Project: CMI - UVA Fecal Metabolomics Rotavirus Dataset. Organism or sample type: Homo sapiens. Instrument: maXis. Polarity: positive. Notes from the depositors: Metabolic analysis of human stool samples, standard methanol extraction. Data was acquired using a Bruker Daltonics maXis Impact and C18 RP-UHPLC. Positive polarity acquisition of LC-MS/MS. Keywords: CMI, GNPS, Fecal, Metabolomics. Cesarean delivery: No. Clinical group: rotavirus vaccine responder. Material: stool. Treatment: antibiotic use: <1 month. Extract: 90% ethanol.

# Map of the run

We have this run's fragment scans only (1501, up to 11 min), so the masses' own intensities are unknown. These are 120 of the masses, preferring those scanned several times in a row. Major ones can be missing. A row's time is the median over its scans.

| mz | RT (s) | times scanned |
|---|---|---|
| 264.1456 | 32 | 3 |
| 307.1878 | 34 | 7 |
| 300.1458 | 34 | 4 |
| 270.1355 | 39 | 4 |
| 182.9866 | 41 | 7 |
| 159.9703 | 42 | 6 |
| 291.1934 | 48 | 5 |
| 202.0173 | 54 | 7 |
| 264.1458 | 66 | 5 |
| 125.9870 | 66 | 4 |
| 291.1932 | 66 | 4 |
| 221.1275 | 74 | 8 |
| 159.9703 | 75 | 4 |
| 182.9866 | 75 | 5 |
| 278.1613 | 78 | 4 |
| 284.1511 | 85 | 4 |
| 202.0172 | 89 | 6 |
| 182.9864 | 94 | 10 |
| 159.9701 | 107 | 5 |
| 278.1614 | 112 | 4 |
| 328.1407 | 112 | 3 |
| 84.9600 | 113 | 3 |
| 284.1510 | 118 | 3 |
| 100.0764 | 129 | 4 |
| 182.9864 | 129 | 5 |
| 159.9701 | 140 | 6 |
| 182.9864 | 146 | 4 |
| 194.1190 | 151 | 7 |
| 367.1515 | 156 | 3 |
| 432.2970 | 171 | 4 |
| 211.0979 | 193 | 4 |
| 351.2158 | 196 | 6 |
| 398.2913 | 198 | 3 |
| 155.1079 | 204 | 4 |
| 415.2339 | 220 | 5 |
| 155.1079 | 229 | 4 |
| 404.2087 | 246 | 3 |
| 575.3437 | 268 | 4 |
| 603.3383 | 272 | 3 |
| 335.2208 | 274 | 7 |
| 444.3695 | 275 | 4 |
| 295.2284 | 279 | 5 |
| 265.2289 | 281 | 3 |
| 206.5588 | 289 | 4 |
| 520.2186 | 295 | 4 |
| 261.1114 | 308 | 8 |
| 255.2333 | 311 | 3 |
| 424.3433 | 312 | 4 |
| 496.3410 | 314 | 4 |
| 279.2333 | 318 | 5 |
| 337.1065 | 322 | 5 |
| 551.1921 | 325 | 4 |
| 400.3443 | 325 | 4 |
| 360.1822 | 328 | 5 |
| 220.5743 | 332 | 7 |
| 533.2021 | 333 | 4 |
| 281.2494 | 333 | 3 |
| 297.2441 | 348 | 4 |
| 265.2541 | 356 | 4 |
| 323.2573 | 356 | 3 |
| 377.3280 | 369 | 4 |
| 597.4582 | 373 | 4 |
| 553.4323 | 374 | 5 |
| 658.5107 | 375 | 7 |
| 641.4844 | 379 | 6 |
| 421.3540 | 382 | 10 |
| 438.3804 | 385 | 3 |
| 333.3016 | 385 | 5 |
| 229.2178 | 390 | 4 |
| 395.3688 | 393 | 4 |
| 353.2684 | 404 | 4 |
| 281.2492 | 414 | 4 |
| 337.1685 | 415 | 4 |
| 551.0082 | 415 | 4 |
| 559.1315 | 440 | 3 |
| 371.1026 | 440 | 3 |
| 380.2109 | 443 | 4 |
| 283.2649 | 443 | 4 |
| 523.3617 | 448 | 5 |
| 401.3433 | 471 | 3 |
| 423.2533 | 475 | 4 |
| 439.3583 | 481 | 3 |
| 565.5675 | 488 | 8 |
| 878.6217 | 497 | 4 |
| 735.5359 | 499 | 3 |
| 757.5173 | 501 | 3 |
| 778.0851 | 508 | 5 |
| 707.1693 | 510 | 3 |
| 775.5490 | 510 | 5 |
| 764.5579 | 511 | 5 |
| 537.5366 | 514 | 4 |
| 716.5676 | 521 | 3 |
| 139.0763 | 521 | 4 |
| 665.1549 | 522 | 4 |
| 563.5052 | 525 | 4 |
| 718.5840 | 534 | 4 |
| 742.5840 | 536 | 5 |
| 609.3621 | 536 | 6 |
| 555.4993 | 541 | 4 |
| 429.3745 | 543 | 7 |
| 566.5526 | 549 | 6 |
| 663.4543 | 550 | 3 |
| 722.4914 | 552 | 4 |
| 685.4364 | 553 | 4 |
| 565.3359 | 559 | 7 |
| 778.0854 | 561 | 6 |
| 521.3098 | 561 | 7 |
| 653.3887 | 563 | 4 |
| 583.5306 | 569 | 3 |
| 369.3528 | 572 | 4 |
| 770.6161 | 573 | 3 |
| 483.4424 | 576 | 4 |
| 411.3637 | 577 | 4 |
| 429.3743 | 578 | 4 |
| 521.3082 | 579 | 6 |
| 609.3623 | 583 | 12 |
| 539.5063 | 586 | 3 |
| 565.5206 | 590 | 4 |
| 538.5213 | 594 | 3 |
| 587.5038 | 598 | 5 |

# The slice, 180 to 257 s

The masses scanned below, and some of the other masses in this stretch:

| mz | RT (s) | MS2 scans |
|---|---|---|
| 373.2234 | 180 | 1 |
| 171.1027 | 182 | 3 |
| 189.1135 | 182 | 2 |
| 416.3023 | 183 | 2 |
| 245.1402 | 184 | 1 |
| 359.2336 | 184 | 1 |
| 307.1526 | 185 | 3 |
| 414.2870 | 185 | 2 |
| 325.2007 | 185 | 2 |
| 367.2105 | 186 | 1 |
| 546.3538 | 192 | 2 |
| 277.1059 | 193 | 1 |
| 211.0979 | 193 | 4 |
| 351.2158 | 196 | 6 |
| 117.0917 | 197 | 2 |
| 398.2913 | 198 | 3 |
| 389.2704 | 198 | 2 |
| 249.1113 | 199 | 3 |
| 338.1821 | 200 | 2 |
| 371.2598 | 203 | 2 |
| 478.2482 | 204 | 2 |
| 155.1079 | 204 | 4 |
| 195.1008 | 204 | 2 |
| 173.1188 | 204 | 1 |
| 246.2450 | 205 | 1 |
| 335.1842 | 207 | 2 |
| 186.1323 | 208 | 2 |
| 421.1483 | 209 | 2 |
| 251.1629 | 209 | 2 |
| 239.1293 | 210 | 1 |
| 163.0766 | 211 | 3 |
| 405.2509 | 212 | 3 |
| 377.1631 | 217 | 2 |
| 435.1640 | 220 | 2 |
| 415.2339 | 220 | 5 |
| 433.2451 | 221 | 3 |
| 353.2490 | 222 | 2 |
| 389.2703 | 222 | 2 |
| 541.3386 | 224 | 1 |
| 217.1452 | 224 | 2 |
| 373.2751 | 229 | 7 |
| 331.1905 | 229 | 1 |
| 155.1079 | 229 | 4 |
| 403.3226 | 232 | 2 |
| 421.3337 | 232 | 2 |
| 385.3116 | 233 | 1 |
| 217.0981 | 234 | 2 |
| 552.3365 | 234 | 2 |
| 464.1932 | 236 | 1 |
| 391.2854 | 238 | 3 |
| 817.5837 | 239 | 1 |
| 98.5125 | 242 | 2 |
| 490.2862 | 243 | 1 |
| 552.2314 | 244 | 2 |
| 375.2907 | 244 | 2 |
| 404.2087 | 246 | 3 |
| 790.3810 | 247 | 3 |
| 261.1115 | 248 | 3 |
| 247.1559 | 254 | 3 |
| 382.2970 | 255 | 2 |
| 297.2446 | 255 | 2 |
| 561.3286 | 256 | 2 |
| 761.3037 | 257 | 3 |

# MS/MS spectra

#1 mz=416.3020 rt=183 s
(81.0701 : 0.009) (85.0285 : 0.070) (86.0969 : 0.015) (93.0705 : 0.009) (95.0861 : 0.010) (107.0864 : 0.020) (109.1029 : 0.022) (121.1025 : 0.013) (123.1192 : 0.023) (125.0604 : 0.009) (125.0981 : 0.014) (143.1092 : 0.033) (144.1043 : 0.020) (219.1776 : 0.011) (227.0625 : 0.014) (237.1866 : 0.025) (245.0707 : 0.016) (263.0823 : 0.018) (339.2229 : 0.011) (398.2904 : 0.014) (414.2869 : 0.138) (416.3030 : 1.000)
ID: Tentative composition C22H42NO6+.

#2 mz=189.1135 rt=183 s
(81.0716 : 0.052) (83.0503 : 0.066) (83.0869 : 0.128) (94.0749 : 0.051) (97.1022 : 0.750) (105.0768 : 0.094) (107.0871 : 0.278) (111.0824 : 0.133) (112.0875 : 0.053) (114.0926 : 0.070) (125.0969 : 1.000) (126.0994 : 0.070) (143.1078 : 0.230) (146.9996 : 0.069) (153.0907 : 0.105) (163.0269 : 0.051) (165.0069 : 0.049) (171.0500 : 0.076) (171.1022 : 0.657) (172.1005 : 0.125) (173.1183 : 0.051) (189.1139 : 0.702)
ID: Tentative: Azelaic acid (C9H16O4, [M+H]+), O=C(O)CCCCCCCC(=O)O, or a close isomer. Shorthand FA 9:1;O2.
Peak formulas, by exact mass:
- 189.1139: precursor
- 171.1022: C9H15O3+ (loss of H2O)
- 143.1078: C8H15O2+ (loss of CH2O2)
- 125.0969: C8H13O+ (loss of CH2O2 + H2O)
- 107.0871: C8H11+
- 97.1022: C7H13+ (loss of C2H4O4)
- 83.0869: C6H11+
- 83.0503: C5H7O+

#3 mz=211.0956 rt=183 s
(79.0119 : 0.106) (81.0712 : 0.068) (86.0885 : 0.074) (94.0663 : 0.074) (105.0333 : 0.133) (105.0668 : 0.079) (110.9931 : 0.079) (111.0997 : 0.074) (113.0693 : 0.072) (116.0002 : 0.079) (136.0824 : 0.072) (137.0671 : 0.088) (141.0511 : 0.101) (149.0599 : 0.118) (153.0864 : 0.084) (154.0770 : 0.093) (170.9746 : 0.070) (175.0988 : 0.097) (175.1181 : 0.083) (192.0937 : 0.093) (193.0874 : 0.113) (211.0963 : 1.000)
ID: Tentative composition C9H16NaO4+. A better scan would help confirm this.

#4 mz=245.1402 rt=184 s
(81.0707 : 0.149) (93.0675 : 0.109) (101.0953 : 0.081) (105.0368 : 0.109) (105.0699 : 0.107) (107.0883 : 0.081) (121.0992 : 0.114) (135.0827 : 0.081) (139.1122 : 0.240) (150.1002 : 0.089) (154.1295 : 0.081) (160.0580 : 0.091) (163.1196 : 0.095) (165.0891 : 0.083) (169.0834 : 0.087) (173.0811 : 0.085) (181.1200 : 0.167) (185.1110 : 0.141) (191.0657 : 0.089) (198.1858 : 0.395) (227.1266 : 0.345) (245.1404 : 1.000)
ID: Tentative composition C12H21O5+. A better scan would help confirm this.

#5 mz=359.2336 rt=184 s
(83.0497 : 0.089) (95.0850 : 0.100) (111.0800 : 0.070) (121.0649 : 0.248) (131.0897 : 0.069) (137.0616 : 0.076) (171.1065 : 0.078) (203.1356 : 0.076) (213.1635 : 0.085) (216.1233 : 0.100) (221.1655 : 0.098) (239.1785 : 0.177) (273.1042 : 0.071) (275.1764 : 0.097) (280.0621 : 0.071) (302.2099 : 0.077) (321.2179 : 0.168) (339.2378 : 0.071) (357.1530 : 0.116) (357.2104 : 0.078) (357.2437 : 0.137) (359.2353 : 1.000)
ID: Tentative composition C21H31N2O3+. A better scan would help confirm this.

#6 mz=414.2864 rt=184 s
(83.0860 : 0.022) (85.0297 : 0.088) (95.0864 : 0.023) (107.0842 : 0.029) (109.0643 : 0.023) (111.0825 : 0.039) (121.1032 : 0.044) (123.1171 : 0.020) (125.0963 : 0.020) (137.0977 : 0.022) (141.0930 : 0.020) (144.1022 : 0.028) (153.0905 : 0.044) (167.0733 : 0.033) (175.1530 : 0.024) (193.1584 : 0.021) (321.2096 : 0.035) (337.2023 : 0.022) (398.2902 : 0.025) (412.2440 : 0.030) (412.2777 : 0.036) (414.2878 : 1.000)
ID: CAR 15:2;O2, C22H39NO6, [M+H]+; acylcarnitine by its class-specific fragments.
Peak formulas, by exact mass:
- 414.2878: precursor
- 337.2023: C19H29O5+
- 321.2096: C19H29O4+
- 167.0733: C12H9N+•
- 144.1022: C7H14NO2+
- 137.0977: C9H13O+
- 125.0963: C8H13O+
- 123.1171: C9H15+
- 95.0864: C7H11+
- 85.0297: C4H5O2+
- 83.0860: C6H11+

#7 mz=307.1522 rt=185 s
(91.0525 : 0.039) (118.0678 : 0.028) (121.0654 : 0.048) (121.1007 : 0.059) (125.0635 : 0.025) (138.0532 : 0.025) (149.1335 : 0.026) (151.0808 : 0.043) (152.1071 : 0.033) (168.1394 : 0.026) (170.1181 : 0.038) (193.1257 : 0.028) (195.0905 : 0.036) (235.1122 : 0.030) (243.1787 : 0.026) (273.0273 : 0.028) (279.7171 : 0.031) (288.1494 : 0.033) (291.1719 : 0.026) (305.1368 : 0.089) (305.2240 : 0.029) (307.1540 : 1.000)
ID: Tentative composition C15H24NaO5+.

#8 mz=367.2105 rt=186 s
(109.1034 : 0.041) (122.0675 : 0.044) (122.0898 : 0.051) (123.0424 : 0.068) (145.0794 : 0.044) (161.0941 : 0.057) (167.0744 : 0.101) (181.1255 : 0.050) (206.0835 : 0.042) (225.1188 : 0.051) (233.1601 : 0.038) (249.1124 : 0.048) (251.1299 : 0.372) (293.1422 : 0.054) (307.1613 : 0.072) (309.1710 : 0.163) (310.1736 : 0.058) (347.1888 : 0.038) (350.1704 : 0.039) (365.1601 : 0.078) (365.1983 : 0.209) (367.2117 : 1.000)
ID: Tentative composition C18H32NaO6+. A better scan would help confirm this.

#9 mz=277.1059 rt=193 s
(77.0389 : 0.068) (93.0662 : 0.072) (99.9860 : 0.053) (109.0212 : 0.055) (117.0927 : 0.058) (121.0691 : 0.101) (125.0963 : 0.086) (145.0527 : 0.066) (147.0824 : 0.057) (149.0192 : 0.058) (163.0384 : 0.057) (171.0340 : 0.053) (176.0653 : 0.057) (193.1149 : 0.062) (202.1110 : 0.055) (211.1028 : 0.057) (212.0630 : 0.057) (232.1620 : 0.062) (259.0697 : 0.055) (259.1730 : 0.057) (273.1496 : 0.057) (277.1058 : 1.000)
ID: Tentative composition C13H18NaO5+. Another ion of the same compound would help confirm this.

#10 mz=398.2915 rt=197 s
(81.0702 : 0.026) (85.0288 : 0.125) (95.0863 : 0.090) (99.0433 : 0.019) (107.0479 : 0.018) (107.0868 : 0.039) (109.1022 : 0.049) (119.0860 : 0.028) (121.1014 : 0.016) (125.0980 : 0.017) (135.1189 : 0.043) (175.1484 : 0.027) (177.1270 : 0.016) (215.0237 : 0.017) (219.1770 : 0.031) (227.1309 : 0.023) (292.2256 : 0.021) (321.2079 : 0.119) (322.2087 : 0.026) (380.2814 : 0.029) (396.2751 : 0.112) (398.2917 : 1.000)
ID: Likely formula C22H39NO5 ([M+H]+, ion C22H40NO5+).
Peak formulas, by exact mass:
- 398.2917: precursor
- 380.2814: C22H38NO4+ (loss of H2O)
- 321.2079: C19H29O4+
- 175.1484: C13H19+
- 121.1014: C9H13+
- 119.0860: C9H11+
- 109.1022: C8H13+
- 107.0868: C8H11+
- 95.0863: C7H11+
- 85.0288: C4H5O2+
- 81.0702: C6H9+

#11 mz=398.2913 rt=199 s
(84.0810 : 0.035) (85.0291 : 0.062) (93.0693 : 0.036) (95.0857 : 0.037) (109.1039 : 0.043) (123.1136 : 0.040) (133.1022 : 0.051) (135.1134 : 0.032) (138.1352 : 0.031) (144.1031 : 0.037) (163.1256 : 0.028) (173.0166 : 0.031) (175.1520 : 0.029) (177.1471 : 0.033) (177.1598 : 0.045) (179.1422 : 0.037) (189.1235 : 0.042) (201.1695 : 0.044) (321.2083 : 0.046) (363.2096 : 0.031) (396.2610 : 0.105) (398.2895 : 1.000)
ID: Level 3: CAR 15:2;O | C22H39NO5 | [M+H]+.
Peak formulas, by exact mass:
- 398.2895: precursor
- 321.2083: C19H29O4+
- 144.1031: C7H14NO2+
- 133.1022: C10H13+
- 95.0857: C7H11+
- 85.0291: C4H5O2+
- 84.0810: C5H10N+

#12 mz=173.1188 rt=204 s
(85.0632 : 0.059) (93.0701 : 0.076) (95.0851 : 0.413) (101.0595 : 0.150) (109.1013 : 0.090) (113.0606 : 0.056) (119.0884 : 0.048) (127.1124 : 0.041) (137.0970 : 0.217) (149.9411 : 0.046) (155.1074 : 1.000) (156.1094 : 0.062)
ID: Likely formula C9H16O3 ([M+H]+, ion C9H17O3+).
Peak formulas, by exact mass:
- 155.1074: C9H15O2+ (loss of H2O)
- 137.0970: C9H13O+ (loss of 2 H2O)
- 127.1124: C8H15O+ (loss of CH2O2)
- 113.0606: C6H9O2+ (loss of C3H8O)
- 109.1013: C8H13+ (loss of CH2O2 + H2O)
- 101.0595: C5H9O2+ (loss of C4H8O)
- 95.0851: C7H11+ (loss of C2H6O3)
- 93.0701: C7H9+
Ranked candidates for C9H16O3 [M+H]+:
- 4-oxononanoic acid, CCCCCC(=O)CCC(=O)O (0.20)
- 6-(2-hydroxybutyl)oxan-2-one, CCC(O)CC1CCCC(=O)O1 (0.06)
- something else (0.74)

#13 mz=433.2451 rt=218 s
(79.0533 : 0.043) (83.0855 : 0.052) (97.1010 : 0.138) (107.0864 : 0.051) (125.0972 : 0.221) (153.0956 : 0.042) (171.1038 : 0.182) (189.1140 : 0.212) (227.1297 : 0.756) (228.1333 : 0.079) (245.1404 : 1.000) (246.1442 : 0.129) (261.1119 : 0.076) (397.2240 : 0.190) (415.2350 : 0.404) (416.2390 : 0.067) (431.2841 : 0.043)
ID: Tentative composition C21H37O9+.
Peak formulas, by exact mass:
- 415.2350: C21H35O8+ (loss of H2O)
- 397.2240: C21H33O7+ (loss of 2 H2O)
- 245.1404: C12H21O5+
- 227.1297: C12H19O4+
- 189.1140: C9H17O4+
- 125.0972: C8H13O+
- 107.0864: C8H11+
- 97.1010: C7H13+
- 83.0855: C6H11+

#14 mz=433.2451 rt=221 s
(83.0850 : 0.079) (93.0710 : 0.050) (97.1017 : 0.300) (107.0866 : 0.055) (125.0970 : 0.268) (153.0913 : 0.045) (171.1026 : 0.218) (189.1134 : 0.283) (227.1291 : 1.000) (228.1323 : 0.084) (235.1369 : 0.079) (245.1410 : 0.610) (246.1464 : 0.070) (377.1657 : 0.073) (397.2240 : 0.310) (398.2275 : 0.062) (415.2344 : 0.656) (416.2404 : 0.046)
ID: Tentative composition C21H37O9+.
Peak formulas, by exact mass:
- 415.2344: C21H35O8+ (loss of H2O)
- 397.2240: C21H33O7+ (loss of 2 H2O)
- 245.1410: C12H21O5+
- 227.1291: C12H19O4+
- 189.1134: C9H17O4+
- 171.1026: C9H15O3+
- 153.0913: C9H13O2+
- 125.0970: C8H13O+
- 107.0866: C8H11+
- 97.1017: C7H13+
- 93.0710: C7H9+

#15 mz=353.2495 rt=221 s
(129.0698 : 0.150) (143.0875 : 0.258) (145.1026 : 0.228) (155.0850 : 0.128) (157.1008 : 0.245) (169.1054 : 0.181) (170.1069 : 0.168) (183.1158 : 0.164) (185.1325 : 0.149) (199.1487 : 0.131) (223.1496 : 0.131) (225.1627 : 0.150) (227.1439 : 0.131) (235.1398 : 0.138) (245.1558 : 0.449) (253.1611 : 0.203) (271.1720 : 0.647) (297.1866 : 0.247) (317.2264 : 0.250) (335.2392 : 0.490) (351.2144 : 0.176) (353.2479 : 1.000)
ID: The ion is C24H33O2+. May be an in-source fragment.
Peak formulas, by exact mass:
- 353.2479: precursor
- 335.2392: C24H31O+ (loss of H2O)
- 317.2264: C24H29+ (loss of 2 H2O)
- 297.1866: C20H25O2+ (loss of C4H8)
- 271.1720: C18H23O2+ (loss of C6H10)
- 253.1611: C18H21O+
- 245.1558: C16H21O2+
- 227.1439: C16H19O+
- 223.1496: C17H19+
- 199.1487: C15H19+
- 145.1026: C11H13+
- 129.0698: C10H9+

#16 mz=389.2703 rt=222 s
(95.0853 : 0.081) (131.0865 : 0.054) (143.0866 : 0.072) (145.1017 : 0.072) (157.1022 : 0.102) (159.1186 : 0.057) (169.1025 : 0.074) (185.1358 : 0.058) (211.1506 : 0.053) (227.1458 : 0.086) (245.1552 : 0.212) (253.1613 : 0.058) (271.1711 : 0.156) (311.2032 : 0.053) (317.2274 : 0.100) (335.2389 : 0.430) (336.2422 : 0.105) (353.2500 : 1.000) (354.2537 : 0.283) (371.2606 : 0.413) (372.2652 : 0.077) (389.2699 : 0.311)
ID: The ion is C24H37O4+.
Peak formulas, by exact mass:
- 389.2699: precursor
- 371.2606: C24H35O3+ (loss of H2O)
- 353.2500: C24H33O2+ (loss of 2 H2O)
- 335.2389: C24H31O+ (loss of 3 H2O)
- 317.2274: C24H29+
- 311.2032: C21H27O2+
- 271.1711: C18H23O2+
- 245.1552: C16H21O2+
- 169.1025: C13H13+
- 159.1186: C12H15+
- 157.1022: C12H13+
- 145.1017: C11H13+
- 143.0866: C11H11+
- 131.0865: C10H11+
- 95.0853: C7H11+

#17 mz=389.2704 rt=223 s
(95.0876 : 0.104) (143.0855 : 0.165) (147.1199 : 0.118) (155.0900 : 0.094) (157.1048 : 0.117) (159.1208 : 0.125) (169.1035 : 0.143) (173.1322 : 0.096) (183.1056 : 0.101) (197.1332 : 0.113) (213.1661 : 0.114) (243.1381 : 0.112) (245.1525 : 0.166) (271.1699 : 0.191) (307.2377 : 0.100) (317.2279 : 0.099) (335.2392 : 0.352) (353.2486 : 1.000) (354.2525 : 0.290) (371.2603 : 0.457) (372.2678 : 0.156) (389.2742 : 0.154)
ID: The ion is C24H37O4+. Class: Steroids and steroid derivatives.
Peak formulas, by exact mass:
- 389.2742: precursor
- 372.2678: C24H36O3+•
- 371.2603: C24H35O3+ (loss of H2O)
- 353.2486: C24H33O2+ (loss of 2 H2O)
- 335.2392: C24H31O+ (loss of 3 H2O)
- 317.2279: C24H29+
- 271.1699: C18H23O2+
- 243.1381: C16H19O2+
- 213.1661: C16H21+
- 197.1332: C15H17+
- 143.0855: C11H11+

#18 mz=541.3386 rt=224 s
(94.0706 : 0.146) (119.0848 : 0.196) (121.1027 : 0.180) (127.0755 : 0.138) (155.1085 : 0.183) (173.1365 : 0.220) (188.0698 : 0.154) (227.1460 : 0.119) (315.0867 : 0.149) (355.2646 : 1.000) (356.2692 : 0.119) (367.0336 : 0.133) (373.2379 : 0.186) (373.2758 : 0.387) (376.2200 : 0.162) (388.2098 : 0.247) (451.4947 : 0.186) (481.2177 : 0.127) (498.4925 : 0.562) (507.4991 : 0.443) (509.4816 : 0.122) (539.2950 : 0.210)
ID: Tentative composition C29H49O9+. Much of the strong signal is not assigned to this ion.

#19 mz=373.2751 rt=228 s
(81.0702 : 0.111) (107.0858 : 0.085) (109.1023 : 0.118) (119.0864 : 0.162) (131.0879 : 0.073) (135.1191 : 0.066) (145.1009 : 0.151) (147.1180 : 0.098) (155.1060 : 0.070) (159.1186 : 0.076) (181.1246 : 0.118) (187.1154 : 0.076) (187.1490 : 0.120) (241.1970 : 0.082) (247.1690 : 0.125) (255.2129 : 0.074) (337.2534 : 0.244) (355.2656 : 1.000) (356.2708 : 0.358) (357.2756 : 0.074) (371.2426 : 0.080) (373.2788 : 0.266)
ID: The ion is C24H37O3+. Class: Steroids and steroid derivatives.
Peak formulas, by exact mass:
- 373.2788: precursor
- 355.2656: C24H35O2+ (loss of H2O)
- 337.2534: C24H33O+ (loss of 2 H2O)
- 255.2129: C19H27+
- 241.1970: C18H25+
- 187.1490: C14H19+
- 159.1186: C12H15+
- 147.1180: C11H15+
- 119.0864: C9H11+
- 109.1023: C8H13+
- 107.0858: C8H11+
- 81.0702: C6H9+
Ranked candidates:
- 3a,7k-chenodeoxy-cholic-acid, CC(CCC(=O)O)C1CCC2C3C(=O)CC4CC(O)CCC4(C)C3CCC12C as [M+H-H2O]+ (0.07)
- Cygnocholic acid, CC(CCC(=O)O)C1CC(O)C2C3C(O)CC4CC(O)CCC4(C)C3CCC12C as [M+H-2H2O]+ (0.04)
- something else (0.89)

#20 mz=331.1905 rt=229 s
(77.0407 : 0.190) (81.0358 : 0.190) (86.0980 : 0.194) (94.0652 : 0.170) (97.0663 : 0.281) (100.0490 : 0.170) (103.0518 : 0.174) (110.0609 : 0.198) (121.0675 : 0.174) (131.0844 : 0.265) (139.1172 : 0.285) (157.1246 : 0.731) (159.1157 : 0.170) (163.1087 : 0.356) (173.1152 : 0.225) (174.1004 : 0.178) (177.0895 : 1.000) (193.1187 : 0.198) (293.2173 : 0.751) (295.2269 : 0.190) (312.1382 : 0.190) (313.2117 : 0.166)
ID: Fragments with one fitting formula: 110.0609 C6H8NO+, 94.0652 C6H8N+. No confident formula. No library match.

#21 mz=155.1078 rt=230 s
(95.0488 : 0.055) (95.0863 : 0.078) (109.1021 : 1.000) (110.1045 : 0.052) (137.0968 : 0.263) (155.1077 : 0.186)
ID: The ion is C9H15O2+.
Peak formulas, by exact mass:
- 155.1077: precursor
- 137.0968: C9H13O+ (loss of H2O)
- 109.1021: C8H13+ (loss of CH2O2)
- 95.0863: C7H11+ (loss of C2H4O2)
- 95.0488: C6H7O+ (loss of C3H8O)

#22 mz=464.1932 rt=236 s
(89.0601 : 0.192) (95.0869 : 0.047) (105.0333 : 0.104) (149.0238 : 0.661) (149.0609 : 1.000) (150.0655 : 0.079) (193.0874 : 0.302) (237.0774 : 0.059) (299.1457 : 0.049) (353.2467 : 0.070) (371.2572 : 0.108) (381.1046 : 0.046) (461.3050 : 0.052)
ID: Likely formula C23H26O9 ([M+NH4]+, ion C23H30NO9+).
Peak formulas, by exact mass:
- 299.1457: C22H19O+
- 237.0774: C12H13O5+
- 193.0874: C11H13O3+
- 149.0609: C9H9O2+
- 149.0238: C8H5O3+
- 105.0333: C7H5O+
- 95.0869: C7H11+
- 89.0601: C4H9O2+
Ranked candidates for C23H26O9 [M+NH4]+:
- O=C(OCCOCCOC(=O)c1ccccc1C(=O)OCCOCCO)c1ccccc1 (in silico) (0.23)
- something else (0.77)

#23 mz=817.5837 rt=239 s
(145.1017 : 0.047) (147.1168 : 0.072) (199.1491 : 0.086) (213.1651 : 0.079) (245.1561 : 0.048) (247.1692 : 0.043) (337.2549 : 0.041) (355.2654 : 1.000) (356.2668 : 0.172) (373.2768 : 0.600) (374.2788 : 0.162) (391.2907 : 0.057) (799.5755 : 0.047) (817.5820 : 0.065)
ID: The ion is C48H81O10+. Class: Steroids and steroid derivatives.
Peak formulas, by exact mass:
- 817.5820: precursor
- 799.5755: C48H79O9+ (loss of H2O)
- 373.2768: C24H37O3+
- 355.2654: C24H35O2+
- 337.2549: C24H33O+
- 245.1561: C16H21O2+
- 213.1651: C16H21+
- 199.1491: C15H19+
- 147.1168: C11H15+
- 145.1017: C11H13+

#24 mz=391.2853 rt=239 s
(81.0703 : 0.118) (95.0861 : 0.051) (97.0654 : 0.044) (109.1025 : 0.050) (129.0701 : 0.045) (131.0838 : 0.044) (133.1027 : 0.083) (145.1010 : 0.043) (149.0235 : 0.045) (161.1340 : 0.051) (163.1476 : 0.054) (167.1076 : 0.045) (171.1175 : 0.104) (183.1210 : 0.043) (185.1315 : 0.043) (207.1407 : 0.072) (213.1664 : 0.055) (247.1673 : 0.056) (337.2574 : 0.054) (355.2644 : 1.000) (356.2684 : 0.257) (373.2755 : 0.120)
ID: The ion is C24H39O4+.
Peak formulas, by exact mass:
- 373.2755: C24H37O3+ (loss of H2O)
- 355.2644: C24H35O2+ (loss of 2 H2O)
- 171.1175: C13H15+
- 167.1076: C10H15O2+
- 161.1340: C12H17+
- 149.0235: C8H5O3+
- 133.1027: C10H13+
- 129.0701: C10H9+
- 109.1025: C8H13+
- 97.0654: C6H9O+
- 95.0861: C7H11+
- 81.0703: C6H9+

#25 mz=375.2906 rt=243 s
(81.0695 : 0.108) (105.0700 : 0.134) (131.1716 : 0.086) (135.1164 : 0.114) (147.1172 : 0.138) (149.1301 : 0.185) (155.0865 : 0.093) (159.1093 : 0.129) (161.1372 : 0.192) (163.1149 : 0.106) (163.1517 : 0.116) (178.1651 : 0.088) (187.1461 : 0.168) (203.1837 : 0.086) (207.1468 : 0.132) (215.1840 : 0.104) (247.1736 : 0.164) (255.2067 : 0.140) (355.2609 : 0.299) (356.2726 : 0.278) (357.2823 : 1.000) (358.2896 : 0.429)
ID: The ion is C24H39O3+.
Peak formulas, by exact mass:
- 358.2896: C24H38O2+•
- 357.2823: C24H37O2+ (loss of H2O)
- 356.2726: C24H36O2+•
- 155.0865: C12H11+
- 147.1172: C11H15+
- 105.0700: C8H9+
- 81.0695: C6H9+

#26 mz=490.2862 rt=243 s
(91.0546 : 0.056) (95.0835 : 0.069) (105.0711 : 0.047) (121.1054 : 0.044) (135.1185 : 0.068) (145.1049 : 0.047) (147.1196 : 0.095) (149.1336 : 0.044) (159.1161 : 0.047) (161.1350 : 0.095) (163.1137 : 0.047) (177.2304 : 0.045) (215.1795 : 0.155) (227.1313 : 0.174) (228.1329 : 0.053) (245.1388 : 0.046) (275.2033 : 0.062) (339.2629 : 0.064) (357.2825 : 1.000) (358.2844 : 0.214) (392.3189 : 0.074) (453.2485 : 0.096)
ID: The ion is C24H44NO7S+.
Peak formulas, by exact mass:
- 392.3189: C24H42NO3+ (loss of H2O4S)
- 357.2825: C21H41O2S+
- 275.2033: C18H27O2+
- 245.1388: C12H21O5+
- 227.1313: C15H17NO+•
- 215.1795: C16H23+
- 163.1137: C11H15O+
- 149.1336: C11H17+
- 145.1049: C8H17S+
- 135.1185: C10H15+
- 105.0711: C8H9+
- 91.0546: C7H7+
Ranked candidates for C24H40O7S [M+NH4]+:
- Ursodeoxycholic acid 3-sulfate, CC(CCC(=O)O)C1CCC2C3C(O)CC4CC(OS(=O)(=O)O)CCC4(C)C3CCC12C (0.10)
- something else (0.90)

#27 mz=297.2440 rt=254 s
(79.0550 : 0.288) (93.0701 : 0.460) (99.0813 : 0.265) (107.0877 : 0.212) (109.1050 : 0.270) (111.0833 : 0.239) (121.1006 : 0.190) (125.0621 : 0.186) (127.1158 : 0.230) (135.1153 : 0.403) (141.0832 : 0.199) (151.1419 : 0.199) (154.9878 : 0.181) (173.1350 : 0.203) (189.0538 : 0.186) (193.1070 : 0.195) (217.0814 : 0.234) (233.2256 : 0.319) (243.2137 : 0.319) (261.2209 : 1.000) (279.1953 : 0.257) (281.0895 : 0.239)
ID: The ion is C18H33O3+. Much of the strong signal is not assigned to this ion.

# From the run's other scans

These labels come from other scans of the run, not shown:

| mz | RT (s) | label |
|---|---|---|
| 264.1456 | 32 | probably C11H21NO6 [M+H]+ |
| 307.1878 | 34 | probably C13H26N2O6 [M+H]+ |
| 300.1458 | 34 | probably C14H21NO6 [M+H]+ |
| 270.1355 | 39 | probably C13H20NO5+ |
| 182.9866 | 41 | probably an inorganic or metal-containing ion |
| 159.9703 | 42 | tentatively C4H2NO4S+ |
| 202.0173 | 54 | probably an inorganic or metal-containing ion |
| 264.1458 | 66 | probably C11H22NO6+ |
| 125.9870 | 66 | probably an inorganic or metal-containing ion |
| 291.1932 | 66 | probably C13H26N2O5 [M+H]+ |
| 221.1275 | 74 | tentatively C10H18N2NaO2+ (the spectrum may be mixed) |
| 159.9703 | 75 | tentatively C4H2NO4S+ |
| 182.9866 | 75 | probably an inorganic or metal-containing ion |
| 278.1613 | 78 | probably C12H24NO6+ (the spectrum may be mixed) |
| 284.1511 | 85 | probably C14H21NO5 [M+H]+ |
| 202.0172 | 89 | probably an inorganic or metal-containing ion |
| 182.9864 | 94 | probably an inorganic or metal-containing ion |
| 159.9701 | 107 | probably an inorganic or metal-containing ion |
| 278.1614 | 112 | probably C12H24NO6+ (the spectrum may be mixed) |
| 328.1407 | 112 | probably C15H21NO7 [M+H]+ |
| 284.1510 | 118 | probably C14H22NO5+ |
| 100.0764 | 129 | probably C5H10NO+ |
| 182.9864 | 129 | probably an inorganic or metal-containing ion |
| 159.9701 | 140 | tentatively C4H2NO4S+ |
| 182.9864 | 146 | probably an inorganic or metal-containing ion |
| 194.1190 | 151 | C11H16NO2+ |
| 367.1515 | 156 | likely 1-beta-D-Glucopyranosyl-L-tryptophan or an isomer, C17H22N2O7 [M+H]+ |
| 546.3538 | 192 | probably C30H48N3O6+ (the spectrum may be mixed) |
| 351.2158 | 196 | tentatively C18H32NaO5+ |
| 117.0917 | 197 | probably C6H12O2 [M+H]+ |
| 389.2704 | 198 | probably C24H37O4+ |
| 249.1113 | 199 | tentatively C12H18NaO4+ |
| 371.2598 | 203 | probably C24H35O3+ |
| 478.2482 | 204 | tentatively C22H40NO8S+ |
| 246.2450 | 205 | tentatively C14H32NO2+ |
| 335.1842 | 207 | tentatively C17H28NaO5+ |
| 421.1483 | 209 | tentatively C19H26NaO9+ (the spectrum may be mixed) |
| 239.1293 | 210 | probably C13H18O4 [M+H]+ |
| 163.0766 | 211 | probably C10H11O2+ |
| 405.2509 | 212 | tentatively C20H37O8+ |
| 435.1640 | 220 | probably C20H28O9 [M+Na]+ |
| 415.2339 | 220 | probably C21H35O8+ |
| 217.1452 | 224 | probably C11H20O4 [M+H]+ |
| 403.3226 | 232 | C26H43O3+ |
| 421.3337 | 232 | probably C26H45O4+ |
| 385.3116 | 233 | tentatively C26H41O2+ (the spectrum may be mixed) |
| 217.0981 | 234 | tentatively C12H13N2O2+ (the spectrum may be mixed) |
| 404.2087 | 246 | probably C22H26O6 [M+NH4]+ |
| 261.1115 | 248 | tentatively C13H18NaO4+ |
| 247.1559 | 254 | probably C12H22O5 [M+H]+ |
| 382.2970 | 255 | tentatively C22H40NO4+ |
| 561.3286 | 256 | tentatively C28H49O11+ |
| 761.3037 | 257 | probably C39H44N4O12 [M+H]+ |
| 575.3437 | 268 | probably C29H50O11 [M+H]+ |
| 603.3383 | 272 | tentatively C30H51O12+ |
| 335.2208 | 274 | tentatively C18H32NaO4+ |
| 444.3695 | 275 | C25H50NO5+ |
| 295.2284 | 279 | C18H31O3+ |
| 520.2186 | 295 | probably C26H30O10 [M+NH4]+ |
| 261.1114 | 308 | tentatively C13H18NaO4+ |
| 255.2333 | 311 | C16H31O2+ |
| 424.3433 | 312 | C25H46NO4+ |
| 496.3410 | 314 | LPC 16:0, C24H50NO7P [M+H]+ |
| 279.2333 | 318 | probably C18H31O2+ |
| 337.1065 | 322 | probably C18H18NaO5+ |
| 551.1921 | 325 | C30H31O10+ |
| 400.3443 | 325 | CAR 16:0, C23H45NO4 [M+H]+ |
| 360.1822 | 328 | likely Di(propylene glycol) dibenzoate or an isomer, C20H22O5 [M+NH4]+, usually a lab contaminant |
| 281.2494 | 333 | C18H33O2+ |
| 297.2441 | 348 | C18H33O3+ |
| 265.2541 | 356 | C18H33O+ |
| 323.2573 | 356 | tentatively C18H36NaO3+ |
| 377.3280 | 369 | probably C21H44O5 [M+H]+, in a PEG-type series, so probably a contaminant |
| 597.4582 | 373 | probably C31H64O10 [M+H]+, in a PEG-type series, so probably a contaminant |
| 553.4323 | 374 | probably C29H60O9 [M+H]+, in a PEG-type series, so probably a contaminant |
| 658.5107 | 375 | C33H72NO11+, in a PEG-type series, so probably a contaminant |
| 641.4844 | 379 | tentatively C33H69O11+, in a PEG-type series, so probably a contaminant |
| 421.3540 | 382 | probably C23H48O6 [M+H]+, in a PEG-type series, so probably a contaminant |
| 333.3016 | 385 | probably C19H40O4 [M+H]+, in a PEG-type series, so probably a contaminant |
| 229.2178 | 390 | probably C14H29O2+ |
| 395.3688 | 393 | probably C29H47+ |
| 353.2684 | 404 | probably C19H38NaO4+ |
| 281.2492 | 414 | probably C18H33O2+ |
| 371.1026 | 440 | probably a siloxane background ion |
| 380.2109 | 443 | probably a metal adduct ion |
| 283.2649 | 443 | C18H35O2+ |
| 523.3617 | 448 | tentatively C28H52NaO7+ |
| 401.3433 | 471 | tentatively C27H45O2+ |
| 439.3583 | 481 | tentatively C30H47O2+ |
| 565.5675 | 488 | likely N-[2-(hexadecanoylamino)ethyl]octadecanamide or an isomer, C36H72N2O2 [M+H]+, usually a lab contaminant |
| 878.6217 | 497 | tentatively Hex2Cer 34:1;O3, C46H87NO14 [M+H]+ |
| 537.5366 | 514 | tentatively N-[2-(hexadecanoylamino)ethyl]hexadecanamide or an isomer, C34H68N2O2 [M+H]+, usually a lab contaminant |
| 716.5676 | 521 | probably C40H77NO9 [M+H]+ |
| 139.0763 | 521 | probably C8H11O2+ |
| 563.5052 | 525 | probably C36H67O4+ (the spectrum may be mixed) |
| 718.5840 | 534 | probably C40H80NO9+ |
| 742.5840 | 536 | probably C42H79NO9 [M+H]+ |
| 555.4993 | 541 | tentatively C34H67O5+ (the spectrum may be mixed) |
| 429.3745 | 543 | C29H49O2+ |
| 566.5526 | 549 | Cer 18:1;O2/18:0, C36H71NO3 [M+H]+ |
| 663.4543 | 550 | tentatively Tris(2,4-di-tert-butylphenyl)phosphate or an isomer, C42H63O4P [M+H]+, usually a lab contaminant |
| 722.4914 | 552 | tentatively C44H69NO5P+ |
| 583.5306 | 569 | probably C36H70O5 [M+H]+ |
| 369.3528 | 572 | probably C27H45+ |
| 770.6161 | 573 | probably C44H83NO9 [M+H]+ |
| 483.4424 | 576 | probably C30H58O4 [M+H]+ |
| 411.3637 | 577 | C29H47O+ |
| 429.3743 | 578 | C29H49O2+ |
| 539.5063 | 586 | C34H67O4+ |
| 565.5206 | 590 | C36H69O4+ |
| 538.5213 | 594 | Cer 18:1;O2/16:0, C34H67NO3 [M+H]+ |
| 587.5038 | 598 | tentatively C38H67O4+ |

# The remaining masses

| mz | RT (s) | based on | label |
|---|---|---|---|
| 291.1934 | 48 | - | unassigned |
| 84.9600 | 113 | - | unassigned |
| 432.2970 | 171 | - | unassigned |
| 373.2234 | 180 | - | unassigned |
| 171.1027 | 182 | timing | probably [M+H-H2O]+ of the molecule that gives 189.1135 (tentatively Azelaic acid or an isomer) |
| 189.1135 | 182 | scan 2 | tentatively Azelaic acid or an isomer, C9H16O4 [M+H]+ |
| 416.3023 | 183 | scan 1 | tentatively C22H42NO6+ |
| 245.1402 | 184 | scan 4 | tentatively C12H21O5+ |
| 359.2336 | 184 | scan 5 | tentatively C21H31N2O3+ |
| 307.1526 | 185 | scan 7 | tentatively C15H24NaO5+ |
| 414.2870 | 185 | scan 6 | CAR 15:2;O2, C22H39NO6 [M+H]+ |
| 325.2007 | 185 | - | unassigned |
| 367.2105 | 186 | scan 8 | tentatively C18H32NaO6+ |
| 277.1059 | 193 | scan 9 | tentatively C13H18NaO5+ |
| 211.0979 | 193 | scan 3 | tentatively C9H16NaO4+ |
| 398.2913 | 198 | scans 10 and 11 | CAR 15:2;O, C22H39NO5 [M+H]+ |
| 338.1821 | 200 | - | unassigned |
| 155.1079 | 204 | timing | probably [M+H-H2O]+ of the molecule that gives 173.1188 (C9H16O3) |
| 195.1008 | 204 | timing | probably [M+Na]+ of the molecule that gives 173.1188 (C9H16O3) |
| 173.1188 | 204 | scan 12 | probably C9H16O3 [M+H]+ |
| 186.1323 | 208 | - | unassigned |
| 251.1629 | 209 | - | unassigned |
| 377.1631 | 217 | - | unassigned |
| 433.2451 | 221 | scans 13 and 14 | tentatively C21H37O9+ |
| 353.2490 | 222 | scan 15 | C24H33O2+ |
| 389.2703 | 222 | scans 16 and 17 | C24H37O4+ |
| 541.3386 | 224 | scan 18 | tentatively C29H49O9+ (the spectrum may be mixed) |
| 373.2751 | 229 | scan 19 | C24H37O3+ |
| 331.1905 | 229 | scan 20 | unassigned |
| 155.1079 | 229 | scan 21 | C9H15O2+ |
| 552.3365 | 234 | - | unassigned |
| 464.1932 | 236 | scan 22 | probably C23H26O9 [M+NH4]+ |
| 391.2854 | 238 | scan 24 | C24H39O4+ |
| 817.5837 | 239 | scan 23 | C48H81O10+ |
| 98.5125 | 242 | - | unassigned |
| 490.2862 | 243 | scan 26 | C24H44NO7S+ |
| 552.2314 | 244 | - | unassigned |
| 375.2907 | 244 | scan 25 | C24H39O3+ |
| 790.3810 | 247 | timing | probably [2M+NH4]+ of the molecule that gives 404.2087 (C22H26O6) |
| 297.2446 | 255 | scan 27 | probably C18H33O3+ (the spectrum may be mixed) |
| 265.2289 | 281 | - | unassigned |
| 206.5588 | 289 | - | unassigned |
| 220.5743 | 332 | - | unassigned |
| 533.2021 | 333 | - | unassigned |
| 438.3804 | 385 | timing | probably [M+NH4]+ of the molecule that gives 421.3540 (C23H48O6), in a PEG-type series, so probably a contaminant |
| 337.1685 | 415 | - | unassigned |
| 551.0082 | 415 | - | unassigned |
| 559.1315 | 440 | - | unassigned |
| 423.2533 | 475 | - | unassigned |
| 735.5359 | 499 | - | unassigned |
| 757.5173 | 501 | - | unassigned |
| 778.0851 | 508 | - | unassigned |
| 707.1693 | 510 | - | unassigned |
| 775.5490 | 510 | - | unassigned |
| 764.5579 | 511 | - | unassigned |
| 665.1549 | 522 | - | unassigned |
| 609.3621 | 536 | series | likely a PEG-type polymer or detergent, in a series with steps of C2H4O |
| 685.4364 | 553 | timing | probably [M+Na]+ of the molecule that gives 663.4543 (tentatively Tris(2,4-di-tert-butylphenyl)phosphate or an isomer), usually a lab contaminant |
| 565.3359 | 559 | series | likely a PEG-type polymer or detergent, in a series with steps of C2H4O |
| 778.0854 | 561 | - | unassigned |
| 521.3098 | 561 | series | likely a PEG-type polymer or detergent, in a series with steps of C2H4O |
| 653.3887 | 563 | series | likely a PEG-type polymer or detergent, in a series with steps of C2H4O |
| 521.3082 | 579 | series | likely a PEG-type polymer or detergent, in a series with steps of C2H4O |
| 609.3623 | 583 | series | likely a PEG-type polymer or detergent, in a series with steps of C2H4O |

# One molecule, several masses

- At 182 s, 2 masses probably come from one molecule, tentatively Azelaic acid or an isomer (C9H16O4): 189.1135 [M+H]+ and 171.1027 [M+H-H2O]+.
- At 204 s, 3 masses probably come from one molecule, C9H16O3: 173.1188 [M+H]+, 195.1008 [M+Na]+ and 155.1079 [M+H-H2O]+.
- At 246 s, 2 masses probably come from one molecule, C22H26O6: 404.2087 [M+NH4]+ and 790.3810 [2M+NH4]+.
- At 382 s, 2 masses probably come from one molecule, C23H48O6, in a PEG-type series, so probably a contaminant: 421.3540 [M+H]+ and 438.3804 [M+NH4]+.
- At 550 s, 2 masses probably come from one molecule, tentatively Tris(2,4-di-tert-butylphenyl)phosphate or an isomer (C42H63O4P), usually a lab contaminant: 663.4543 [M+H]+ and 685.4364 [M+Na]+.